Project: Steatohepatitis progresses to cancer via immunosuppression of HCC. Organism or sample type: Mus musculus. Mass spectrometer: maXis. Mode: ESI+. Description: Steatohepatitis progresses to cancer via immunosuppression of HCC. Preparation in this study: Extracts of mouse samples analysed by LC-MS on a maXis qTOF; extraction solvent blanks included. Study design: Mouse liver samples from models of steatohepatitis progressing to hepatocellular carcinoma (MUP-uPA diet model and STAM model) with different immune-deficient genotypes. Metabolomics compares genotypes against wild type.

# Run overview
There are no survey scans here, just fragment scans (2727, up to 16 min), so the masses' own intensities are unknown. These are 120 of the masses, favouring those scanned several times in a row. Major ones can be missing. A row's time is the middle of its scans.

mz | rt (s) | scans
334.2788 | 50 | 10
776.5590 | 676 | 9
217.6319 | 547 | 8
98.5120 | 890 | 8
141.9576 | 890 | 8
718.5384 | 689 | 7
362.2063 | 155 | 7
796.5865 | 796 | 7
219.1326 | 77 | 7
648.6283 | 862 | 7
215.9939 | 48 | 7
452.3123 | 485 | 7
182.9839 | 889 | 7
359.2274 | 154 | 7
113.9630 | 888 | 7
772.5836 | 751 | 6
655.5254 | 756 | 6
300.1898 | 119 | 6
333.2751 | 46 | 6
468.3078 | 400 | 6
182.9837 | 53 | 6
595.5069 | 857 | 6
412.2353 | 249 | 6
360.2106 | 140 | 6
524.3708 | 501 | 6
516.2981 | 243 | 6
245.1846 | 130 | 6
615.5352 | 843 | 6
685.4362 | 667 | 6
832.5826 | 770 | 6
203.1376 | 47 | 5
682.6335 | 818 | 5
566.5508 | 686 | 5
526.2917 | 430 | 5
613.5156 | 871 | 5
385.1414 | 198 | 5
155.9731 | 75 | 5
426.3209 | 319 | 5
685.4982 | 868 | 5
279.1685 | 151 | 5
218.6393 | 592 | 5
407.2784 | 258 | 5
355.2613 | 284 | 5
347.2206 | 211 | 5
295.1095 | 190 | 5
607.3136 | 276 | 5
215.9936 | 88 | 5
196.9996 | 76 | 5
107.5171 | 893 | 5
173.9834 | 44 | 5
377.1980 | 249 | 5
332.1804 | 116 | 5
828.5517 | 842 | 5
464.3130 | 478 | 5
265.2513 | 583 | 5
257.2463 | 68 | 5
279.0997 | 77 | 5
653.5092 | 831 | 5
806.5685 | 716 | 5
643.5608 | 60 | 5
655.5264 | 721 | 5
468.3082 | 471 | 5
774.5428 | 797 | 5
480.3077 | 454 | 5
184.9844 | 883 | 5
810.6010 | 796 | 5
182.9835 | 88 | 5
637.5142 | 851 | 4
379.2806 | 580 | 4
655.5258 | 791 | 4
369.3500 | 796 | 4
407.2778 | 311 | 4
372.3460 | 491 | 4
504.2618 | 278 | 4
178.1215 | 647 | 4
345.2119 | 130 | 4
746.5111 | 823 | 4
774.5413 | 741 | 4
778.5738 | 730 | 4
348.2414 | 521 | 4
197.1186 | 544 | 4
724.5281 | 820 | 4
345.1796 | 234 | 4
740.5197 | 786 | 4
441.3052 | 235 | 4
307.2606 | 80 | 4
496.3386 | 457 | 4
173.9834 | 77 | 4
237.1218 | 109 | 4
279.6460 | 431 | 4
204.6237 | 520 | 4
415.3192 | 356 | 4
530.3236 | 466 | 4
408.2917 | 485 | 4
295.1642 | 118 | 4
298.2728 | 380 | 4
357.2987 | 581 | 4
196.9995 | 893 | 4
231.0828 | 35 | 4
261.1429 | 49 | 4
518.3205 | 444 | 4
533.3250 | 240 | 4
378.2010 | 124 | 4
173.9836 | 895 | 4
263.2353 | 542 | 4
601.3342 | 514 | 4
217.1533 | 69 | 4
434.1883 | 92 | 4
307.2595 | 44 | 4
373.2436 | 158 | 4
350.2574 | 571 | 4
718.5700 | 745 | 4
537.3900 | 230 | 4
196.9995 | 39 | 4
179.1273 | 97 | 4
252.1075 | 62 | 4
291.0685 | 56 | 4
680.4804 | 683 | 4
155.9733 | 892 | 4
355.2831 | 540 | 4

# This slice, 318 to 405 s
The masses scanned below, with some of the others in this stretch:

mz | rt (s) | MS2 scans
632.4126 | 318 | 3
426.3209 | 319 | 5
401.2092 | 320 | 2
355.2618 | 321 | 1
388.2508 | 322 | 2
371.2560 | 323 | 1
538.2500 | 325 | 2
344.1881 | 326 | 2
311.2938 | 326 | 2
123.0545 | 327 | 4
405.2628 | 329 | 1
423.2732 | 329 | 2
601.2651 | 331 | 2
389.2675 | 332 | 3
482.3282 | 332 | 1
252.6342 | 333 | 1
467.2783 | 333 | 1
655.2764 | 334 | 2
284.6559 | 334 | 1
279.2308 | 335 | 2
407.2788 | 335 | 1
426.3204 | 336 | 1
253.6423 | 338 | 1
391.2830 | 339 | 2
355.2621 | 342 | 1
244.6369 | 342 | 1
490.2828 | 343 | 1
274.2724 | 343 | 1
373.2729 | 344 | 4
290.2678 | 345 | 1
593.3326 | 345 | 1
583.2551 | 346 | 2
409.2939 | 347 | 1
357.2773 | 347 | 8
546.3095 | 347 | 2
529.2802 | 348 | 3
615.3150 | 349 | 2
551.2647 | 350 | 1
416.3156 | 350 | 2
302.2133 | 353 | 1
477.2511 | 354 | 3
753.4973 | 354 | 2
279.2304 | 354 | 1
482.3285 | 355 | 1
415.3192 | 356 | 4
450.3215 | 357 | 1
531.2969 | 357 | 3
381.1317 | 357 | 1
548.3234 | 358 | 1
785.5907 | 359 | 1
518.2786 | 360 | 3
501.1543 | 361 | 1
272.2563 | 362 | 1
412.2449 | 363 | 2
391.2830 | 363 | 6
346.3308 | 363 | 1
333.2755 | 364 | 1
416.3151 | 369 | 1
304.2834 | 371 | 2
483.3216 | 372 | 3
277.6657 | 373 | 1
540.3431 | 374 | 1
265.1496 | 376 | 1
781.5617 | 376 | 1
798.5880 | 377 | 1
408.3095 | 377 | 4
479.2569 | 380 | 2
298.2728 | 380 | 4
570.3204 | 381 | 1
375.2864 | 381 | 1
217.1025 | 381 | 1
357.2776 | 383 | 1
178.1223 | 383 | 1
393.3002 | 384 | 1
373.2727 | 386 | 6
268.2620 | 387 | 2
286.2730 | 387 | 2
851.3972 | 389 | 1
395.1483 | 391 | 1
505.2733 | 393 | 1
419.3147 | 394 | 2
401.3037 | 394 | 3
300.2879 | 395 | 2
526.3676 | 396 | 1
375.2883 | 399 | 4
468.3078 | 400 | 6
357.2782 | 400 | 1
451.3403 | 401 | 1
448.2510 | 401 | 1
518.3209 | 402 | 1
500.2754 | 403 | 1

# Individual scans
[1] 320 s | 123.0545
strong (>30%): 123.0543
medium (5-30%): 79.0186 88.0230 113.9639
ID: Likely formula C6H6N2O ([M+H]+, ion C6H7N2O+). Confidence 0.82.
Fragment ions:
123.0543: C6H7N2O+ precursor
79.0186: C5H3O+ (CH4N2 lost)
Chance of each structure for C6H6N2O [M+H]+:
Nicotinamide, NC(=O)c1cccnc1 13%
Picolinamide, NC(=O)c1ccccn1 4%
none of these 83%

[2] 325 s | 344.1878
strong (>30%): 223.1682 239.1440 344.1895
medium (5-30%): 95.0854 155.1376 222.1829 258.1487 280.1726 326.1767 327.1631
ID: Likely formula C17H29NO4S ([M+H]+, ion C17H30NO4S+). Confidence 0.78.
Fragment ions:
344.1895: C17H30NO4S+ precursor
327.1631: C17H27O4S+ (NH3 lost)
326.1767: C17H28NO3S+ (H2O lost)
280.1726: C16H26NOS+ (CH2O2 + H2O lost)
239.1440: C14H23OS+
223.1682: C14H23O2+
222.1829: C14H24NO+
95.0854: C7H11+

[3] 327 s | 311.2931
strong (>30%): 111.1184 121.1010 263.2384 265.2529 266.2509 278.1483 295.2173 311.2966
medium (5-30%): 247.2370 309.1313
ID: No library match. No formula scored well.

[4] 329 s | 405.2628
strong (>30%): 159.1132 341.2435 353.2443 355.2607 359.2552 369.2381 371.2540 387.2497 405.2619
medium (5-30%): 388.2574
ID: Composition C24H37O5+; not identified further.

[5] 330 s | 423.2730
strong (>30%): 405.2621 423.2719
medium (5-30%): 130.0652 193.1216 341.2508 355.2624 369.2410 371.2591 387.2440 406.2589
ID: Likely formula C24H38O6 ([M+H]+, ion C24H39O6+). Confidence 0.86.
Fragment ions:
423.2719: C24H39O6+ precursor
405.2621: C24H37O5+ (H2O lost)
369.2410: C24H33O3+ (3 H2O lost)
193.1216: C12H17O2+

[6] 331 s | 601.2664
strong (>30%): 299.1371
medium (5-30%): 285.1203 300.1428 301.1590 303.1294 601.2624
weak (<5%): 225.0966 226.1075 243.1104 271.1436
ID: Composition C33H37N4O7+; not identified further. Confidence 0.95. Likely class: Tetrapyrroles and derivatives.
Fragment ions:
601.2624: C33H37N4O7+ precursor
303.1294: C11H19N4O6+
301.1590: C22H21O+
299.1371: C17H19N2O3+
271.1436: C16H19N2O2+
243.1104: C14H15N2O2+

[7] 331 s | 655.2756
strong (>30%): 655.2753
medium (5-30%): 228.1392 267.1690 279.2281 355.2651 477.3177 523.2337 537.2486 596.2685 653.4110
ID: Tentative composition C33H44NaO12+. A better scan would help confirm this.

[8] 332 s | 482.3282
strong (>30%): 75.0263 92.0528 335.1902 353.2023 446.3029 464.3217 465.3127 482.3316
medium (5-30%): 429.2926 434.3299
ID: [M+H]+ of C27H47NO4S; a weak lead is CSCCNC(=O)CCC(C)C1CCC2C3C(O)CC4CC(O)CCC4(C)C3CC(O)C12C or something close to it. Confidence 0.52. Likely class: Steroids and steroid derivatives. A better scan would help confirm this.
Fragment ions:
482.3316: C27H48NO4S+ precursor
446.3029: C27H44NO2S+ (2 H2O lost)
92.0528: C3H10NS+
75.0263: C3H7S+
Chance of each structure for C27H47NO4S [M+H]+:
CSCCNC(=O)CCC(C)C1CCC2C3C(O)CC4CC(O)CCC4(C)C3CC(O)C12C 37%
CSCCNC(=O)CCC(C)C1CCC2C3C(O)C(O)C4CC(O)CCC4(C)C3CCC12C 11%
none of these 52%

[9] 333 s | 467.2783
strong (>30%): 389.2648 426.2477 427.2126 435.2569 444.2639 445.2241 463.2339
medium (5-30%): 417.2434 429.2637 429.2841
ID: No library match. No formula scored well.

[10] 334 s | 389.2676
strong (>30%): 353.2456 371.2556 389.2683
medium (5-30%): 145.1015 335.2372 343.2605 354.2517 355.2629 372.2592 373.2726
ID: Composition C24H37O4+; not identified further. Confidence 1.00. Likely class: Steroids and steroid derivatives. Possibly formed in the source.
Fragment ions:
389.2683: C24H37O4+ precursor
371.2556: C24H35O3+ (H2O lost)
353.2456: C24H33O2+ (2 H2O lost)
343.2605: C23H35O2+ (CH2O2 lost)
335.2372: C24H31O+ (3 H2O lost)
145.1015: C11H13+

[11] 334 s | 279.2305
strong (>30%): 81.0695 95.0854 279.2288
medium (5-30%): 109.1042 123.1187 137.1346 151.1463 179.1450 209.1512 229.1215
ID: Composition C18H31O2+; not identified further.

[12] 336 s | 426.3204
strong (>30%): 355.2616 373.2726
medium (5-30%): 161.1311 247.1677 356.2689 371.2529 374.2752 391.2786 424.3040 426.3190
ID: C24H40O5, [M+NH4]+: cholic acid or an isomer (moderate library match). CC(CCC(=O)O)C1CCC2C3C(O)CC4CC(O)CCC4(C)C3CC(O)C12C. Class: Steroids and steroid derivatives.
Fragment ions:
426.3190: C24H44NO5+ precursor
373.2726: C24H37O3+ (2 H2O + NH3 lost)
355.2616: C24H35O2+
161.1311: C12H17+

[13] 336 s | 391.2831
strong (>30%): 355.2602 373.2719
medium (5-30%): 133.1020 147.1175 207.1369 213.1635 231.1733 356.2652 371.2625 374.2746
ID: Composition C24H39O4+; not identified further. Confidence 1.00. Likely class: Steroids and steroid derivatives.
Fragment ions:
373.2719: C24H37O3+ (H2O lost)
355.2602: C24H35O2+ (2 H2O lost)
231.1733: C16H23O+
213.1635: C16H21+
207.1369: C13H19O2+
147.1175: C11H15+

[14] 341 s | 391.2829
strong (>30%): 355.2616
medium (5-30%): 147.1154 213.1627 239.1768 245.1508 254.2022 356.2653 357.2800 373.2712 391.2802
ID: Composition C24H39O4+; not identified further. Confidence 1.00. Likely class: Steroids and steroid derivatives.
Fragment ions:
391.2802: C24H39O4+ precursor
373.2712: C24H37O3+ (H2O lost)
355.2616: C24H35O2+ (2 H2O lost)
245.1508: C16H21O2+
213.1627: C16H21+
147.1154: C11H15+

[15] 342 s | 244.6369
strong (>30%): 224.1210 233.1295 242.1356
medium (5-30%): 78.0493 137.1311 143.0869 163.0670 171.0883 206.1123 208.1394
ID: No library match. No formula scored well.

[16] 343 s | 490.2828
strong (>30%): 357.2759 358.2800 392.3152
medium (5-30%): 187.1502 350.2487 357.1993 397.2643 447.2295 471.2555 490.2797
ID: Composition C24H44NO7S+; not identified further. A better scan would help confirm this.

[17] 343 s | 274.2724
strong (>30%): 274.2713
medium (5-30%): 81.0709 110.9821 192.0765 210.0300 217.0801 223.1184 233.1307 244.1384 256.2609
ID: Composition C16H36NO2+; not identified further. A better scan would help confirm this.

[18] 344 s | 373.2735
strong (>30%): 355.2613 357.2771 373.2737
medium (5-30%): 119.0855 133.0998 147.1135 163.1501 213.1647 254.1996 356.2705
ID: Composition C24H37O3+; not identified further. Confidence 0.99. Likely class: Steroids and steroid derivatives. Possibly formed in the source.
Fragment ions:
373.2737: C24H37O3+ precursor
355.2613: C24H35O2+ (H2O lost)
133.0998: C10H13+
119.0855: C9H11+

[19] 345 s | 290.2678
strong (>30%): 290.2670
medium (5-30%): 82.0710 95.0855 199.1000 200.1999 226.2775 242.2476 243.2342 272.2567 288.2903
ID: Tentative composition C16H36NO3+.

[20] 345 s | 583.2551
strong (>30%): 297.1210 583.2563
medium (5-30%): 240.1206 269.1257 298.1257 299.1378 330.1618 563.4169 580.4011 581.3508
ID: Likely formula C33H34N4O6 ([M+H]+, ion C33H35N4O6+). Confidence 0.81.
Fragment ions:
583.2563: C33H35N4O6+ precursor
330.1618: C14H24N3O6+
299.1378: C17H19N2O3+
297.1210: C17H17N2O3+
269.1257: C16H17N2O2+

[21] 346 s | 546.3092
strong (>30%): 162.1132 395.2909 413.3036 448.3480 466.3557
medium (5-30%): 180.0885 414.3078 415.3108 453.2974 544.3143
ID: Tentative composition C27H48NO8S+. This ion alone may not settle the call.

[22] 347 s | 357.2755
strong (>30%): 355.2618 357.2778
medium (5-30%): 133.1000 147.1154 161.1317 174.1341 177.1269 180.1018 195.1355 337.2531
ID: Composition C24H37O2+; not identified further. A better scan would help confirm this.

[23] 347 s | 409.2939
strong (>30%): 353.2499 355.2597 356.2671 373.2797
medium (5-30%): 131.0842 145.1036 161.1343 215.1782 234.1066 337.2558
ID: [M+H]+ of C24H40O5; a weak lead is Muricholic acid, CC(CCC(=O)O)C1CCC2C3C(O)C(O)C4CC(O)CCC4(C)C3CCC12C or something close to it. Some main peaks are unassigned, so the spectrum may be mixed.

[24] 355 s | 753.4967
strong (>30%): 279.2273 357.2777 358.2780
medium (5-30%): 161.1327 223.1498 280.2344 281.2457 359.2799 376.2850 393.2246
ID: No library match. No formula scored well. Fragments with one fitting formula: 161.1327 C12H17+.

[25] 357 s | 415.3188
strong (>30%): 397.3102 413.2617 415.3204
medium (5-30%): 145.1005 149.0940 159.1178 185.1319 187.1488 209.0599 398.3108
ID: Composition C27H43O3+; not identified further. Confidence 0.99. Likely class: Steroids and steroid derivatives.
Fragment ions:
415.3204: C27H43O3+ precursor
397.3102: C27H41O2+ (H2O lost)
187.1488: C14H19+
185.1319: C14H17+
149.0940: C10H13O+
145.1005: C11H13+

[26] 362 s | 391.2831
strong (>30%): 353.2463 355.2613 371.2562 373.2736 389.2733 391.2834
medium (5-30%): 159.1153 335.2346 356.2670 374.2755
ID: Composition C24H39O4+; not identified further. Confidence 1.00. Likely class: Steroids and steroid derivatives.
Fragment ions:
391.2834: C24H39O4+ precursor
373.2736: C24H37O3+ (H2O lost)
355.2613: C24H35O2+ (2 H2O lost)
159.1153: C12H15+

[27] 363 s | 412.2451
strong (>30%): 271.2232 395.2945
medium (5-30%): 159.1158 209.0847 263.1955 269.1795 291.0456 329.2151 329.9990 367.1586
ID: Fragments are those of a lysophosphatidylethanolamine. Mass fits LPE 13:0, C18H38NO7P, as [M+H]+.
Fragment ions:
271.2232: C16H31O3+
159.1158: C12H15+

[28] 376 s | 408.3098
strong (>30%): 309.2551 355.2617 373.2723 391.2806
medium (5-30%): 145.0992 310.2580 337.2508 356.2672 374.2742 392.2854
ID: Composition C24H42NO4+; not identified further. Confidence 1.00. Likely class: Steroids and steroid derivatives.
Fragment ions:
391.2806: C24H39O4+ (NH3 lost)
373.2723: C24H37O3+ (H2O + NH3 lost)
355.2617: C24H35O2+ (2 H2O + NH3 lost)
337.2508: C24H33O+
309.2551: C23H33+
145.0992: C11H13+

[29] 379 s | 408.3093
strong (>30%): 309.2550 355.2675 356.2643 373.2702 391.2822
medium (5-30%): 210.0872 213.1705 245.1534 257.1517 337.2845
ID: Composition C24H42NO4+; not identified further. Confidence 0.99. Likely class: Steroids and steroid derivatives.
Fragment ions:
391.2822: C24H39O4+ (NH3 lost)
373.2702: C24H37O3+ (H2O + NH3 lost)
309.2550: C23H33+

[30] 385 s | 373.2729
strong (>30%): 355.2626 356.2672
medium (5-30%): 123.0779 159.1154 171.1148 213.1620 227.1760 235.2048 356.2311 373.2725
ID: Composition C24H37O3+; not identified further. Confidence 0.99. Likely class: Steroids and steroid derivatives.
Fragment ions:
373.2725: C24H37O3+ precursor
355.2626: C24H35O2+ (H2O lost)
235.2048: C16H27O+
213.1620: C16H21+
171.1148: C13H15+
159.1154: C12H15+

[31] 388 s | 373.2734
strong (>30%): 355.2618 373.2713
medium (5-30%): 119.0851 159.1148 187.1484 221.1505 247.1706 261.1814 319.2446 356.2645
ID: Composition C24H37O3+; not identified further. Confidence 0.97. Likely class: Steroids and steroid derivatives.
Fragment ions:
373.2713: C24H37O3+ precursor
355.2618: C24H35O2+ (H2O lost)
261.1814: C17H25O2+
187.1484: C14H19+
159.1148: C12H15+
119.0851: C9H11+

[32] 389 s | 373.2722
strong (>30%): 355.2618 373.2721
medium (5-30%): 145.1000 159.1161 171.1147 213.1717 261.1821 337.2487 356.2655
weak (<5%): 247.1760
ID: Composition C24H37O3+; not identified further. Confidence 1.00. Likely class: Steroids and steroid derivatives.
Fragment ions:
373.2721: C24H37O3+ precursor
355.2618: C24H35O2+ (H2O lost)
337.2487: C24H33O+ (2 H2O lost)
261.1821: C17H25O2+
171.1147: C13H15+
159.1161: C12H15+
145.1000: C11H13+

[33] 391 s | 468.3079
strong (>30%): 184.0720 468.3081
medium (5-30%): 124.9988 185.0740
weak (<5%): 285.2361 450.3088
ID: Composition C22H47NO7P+; not identified further. Confidence 1.00. Likely class: Glycerophospholipids.
Fragment ions:
468.3081: C22H47NO7P+ precursor
184.0720: C5H15NO4P+
124.9988: C2H6O4P+

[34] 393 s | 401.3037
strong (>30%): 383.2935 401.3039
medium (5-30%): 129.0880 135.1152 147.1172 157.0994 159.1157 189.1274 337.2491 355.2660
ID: Composition C26H41O3+; not identified further. Confidence 0.95. Likely class: Steroids and steroid derivatives.
Fragment ions:
401.3039: C26H41O3+ precursor
383.2935: C26H39O2+ (H2O lost)
337.2491: C24H33O+
189.1274: C13H17O+
159.1157: C12H15+
157.0994: C12H13+
147.1172: C11H15+
135.1152: C10H15+
Chance of each structure for C26H40O3 [M+H]+:
CC(=O)C12CCCCC1CC1C3CC(C)C4(O)CC(=O)CCC4(C)C3CCC12C 31%
CC(C1CCCC(=O)O1)C1CCC2C3CC=C4CC(O)CCC4(C)C3CCC12C 11%
COC(=O)C=CCC(C)C1CCC2C3CC=C4CC(O)CCC4(C)C3CCC12C 6%
none of these 52%

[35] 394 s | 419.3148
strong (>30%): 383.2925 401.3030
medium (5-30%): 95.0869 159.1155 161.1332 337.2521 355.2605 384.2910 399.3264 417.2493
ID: Composition C26H43O4+; not identified further. Confidence 0.99.
Fragment ions:
401.3030: C26H41O3+ (H2O lost)
383.2925: C26H39O2+ (2 H2O lost)
355.2605: C24H35O2+
337.2521: C24H33O+
159.1155: C12H15+
Chance of each structure for C26H42O4 [M+H]+:
CCC1C(=O)C2C3CCC(C(C)CCC(=O)O)C3(C)CCC2C2(C)CCC(O)CC12 8%
CC=C1C(O)C2C(CCC3(C)C(C(C)CCC(=O)O)CCC23)C2(C)CCC(O)CC12 3%
none of these 89%

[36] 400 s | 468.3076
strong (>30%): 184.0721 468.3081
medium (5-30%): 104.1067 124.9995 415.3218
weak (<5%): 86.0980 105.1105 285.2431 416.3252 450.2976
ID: Level 3: LPC 14:0 | C22H46NO7P | [M+H]+.
Fragment ions:
468.3081: C22H47NO7P+ precursor
450.2976: C22H45NO6P+ (H2O lost)
184.0721: C5H15NO4P+
124.9995: C2H6O4P+
104.1067: C5H14NO+

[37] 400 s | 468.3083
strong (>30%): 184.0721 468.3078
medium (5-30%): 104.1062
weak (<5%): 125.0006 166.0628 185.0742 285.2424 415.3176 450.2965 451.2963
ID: lysophosphatidylcholine; LPC 14:0; C22H46NO7P; [M+H]+.
Fragment ions:
468.3078: C22H47NO7P+ precursor
450.2965: C22H45NO6P+ (H2O lost)
285.2424: C17H33O3+
184.0721: C5H15NO4P+
104.1062: C5H14NO+

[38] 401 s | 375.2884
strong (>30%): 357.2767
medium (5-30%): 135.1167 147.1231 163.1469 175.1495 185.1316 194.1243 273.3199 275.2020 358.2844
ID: Composition C24H39O3+; not identified further. Confidence 1.00.
Fragment ions:
357.2767: C24H37O2+ (H2O lost)
185.1316: C14H17+
163.1469: C12H19+
135.1167: C10H15+

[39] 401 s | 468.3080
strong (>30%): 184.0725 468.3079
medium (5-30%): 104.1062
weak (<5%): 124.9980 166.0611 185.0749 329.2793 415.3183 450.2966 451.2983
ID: Level 3: LPC 14:0 | C22H46NO7P | [M+H]+.
Fragment ions:
468.3079: C22H47NO7P+ precursor
450.2966: C22H45NO6P+ (H2O lost)
184.0725: C5H15NO4P+
166.0611: C5H13NO3P+
124.9980: C2H6O4P+
104.1062: C5H14NO+

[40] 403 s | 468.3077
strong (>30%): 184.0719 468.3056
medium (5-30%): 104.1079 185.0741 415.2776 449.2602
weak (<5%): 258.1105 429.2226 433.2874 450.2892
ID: LPC 14:0, C22H46NO7P, [M+H]+; lysophosphatidylcholine by its class-specific fragments.
Fragment ions:
468.3056: C22H47NO7P+ precursor
415.2776: C19H44O7P+ (C3H3N lost)
258.1105: C8H21NO6P+
184.0719: C5H15NO4P+

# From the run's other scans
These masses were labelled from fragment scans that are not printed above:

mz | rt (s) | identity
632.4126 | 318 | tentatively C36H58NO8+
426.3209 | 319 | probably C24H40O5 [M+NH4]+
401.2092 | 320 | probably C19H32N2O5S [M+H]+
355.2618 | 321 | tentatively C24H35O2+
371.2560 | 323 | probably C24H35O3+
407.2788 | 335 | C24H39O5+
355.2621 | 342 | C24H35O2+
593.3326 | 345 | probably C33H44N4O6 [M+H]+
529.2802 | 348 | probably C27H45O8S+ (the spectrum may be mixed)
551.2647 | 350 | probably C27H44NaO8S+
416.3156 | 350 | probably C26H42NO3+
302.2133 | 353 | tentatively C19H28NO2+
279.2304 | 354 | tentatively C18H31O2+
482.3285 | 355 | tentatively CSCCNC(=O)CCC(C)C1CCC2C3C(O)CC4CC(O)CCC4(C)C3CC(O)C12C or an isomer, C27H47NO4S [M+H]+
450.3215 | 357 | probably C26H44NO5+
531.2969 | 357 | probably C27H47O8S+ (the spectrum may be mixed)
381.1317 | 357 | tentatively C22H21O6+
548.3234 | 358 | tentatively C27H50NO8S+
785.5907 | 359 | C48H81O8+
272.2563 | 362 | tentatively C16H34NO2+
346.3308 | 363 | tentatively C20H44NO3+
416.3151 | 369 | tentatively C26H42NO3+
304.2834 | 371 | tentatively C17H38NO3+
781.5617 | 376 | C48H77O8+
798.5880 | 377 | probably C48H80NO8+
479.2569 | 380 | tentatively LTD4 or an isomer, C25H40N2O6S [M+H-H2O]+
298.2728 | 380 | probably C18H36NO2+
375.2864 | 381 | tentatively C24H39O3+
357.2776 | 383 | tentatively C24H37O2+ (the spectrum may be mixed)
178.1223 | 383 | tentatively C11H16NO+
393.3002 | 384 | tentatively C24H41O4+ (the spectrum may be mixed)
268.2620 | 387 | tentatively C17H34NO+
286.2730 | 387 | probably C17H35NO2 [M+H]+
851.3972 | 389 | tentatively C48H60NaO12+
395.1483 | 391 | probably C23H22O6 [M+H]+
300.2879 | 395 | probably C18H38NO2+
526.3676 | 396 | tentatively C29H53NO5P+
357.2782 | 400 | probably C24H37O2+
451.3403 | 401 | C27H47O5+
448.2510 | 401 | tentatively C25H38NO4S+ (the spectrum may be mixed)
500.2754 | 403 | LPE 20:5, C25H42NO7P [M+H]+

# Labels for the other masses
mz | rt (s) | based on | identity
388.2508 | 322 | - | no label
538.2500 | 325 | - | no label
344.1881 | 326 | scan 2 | probably C17H29NO4S [M+H]+
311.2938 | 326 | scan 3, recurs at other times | no label (perhaps background, or a peak's tail)
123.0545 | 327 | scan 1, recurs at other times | probably C6H6N2O [M+H]+ (perhaps background, or a peak's tail)
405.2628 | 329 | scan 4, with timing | probably [M+H-H2O]+ of the molecule that gives 423.2732 (C24H38O6)
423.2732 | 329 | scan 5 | probably C24H38O6 [M+H]+
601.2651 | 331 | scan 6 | C33H37N4O7+
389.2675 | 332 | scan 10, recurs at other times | C24H37O4+ (perhaps background, or a peak's tail)
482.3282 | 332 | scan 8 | tentatively CSCCNC(=O)CCC(C)C1CCC2C3C(O)CC4CC(O)CCC4(C)C3CC(O)C12C or an isomer, C27H47NO4S [M+H]+
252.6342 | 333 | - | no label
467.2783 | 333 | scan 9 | no label
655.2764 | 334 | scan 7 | tentatively C33H44NaO12+
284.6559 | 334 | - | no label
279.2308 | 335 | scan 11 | probably C18H31O2+
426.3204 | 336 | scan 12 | tentatively cholic acid or an isomer, C24H40O5 [M+NH4]+
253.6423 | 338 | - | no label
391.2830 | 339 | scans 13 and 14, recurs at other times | C24H39O4+ (perhaps background, or a peak's tail)
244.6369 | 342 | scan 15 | no label
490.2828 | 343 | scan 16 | probably C24H44NO7S+
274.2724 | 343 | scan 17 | probably C16H36NO2+
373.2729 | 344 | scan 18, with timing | probably [M+H-2H2O]+ of the molecule that gives 409.2939 (tentatively Muricholic acid or an isomer)
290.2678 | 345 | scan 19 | tentatively C16H36NO3+
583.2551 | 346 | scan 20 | probably C33H34N4O6 [M+H]+
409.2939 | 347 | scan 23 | tentatively Muricholic acid or an isomer, C24H40O5 [M+H]+ (the spectrum may be mixed)
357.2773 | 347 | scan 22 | probably C24H37O2+
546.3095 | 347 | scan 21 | tentatively C27H48NO8S+
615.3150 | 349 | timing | probably [M+Na]+ of the molecule that gives 593.3326 (C33H44N4O6)
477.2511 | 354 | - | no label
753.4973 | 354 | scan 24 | no label
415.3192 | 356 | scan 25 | C27H43O3+
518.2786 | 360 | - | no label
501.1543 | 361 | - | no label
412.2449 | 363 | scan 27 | LPE 13:0, C18H38NO7P [M+H]+
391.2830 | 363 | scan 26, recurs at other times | C24H39O4+ (perhaps background, or a peak's tail)
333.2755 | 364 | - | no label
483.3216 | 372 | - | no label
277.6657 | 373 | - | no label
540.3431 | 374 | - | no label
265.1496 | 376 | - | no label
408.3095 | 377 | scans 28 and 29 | C24H42NO4+
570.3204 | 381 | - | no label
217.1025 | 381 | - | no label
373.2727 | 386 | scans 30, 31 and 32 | C24H37O3+
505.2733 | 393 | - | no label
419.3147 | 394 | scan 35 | C26H43O4+
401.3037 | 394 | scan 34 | C26H41O3+
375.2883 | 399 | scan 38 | C24H39O3+
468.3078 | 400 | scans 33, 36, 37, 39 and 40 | LPC 14:0, C22H46NO7P [M+H]+
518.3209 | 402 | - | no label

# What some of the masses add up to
- At 329 s, 2 masses probably come from one molecule, C24H38O6: 423.2732 [M+H]+ and 405.2628 [M+H-H2O]+.
- At 345 s, 2 masses probably come from one molecule, C33H44N4O6: 593.3326 [M+H]+ and 615.3150 [M+Na]+.
- At 347 s, 2 masses probably come from one molecule, tentatively Muricholic acid or an isomer (C24H40O5): 409.2939 [M+H]+ and 373.2729 [M+H-2H2O]+.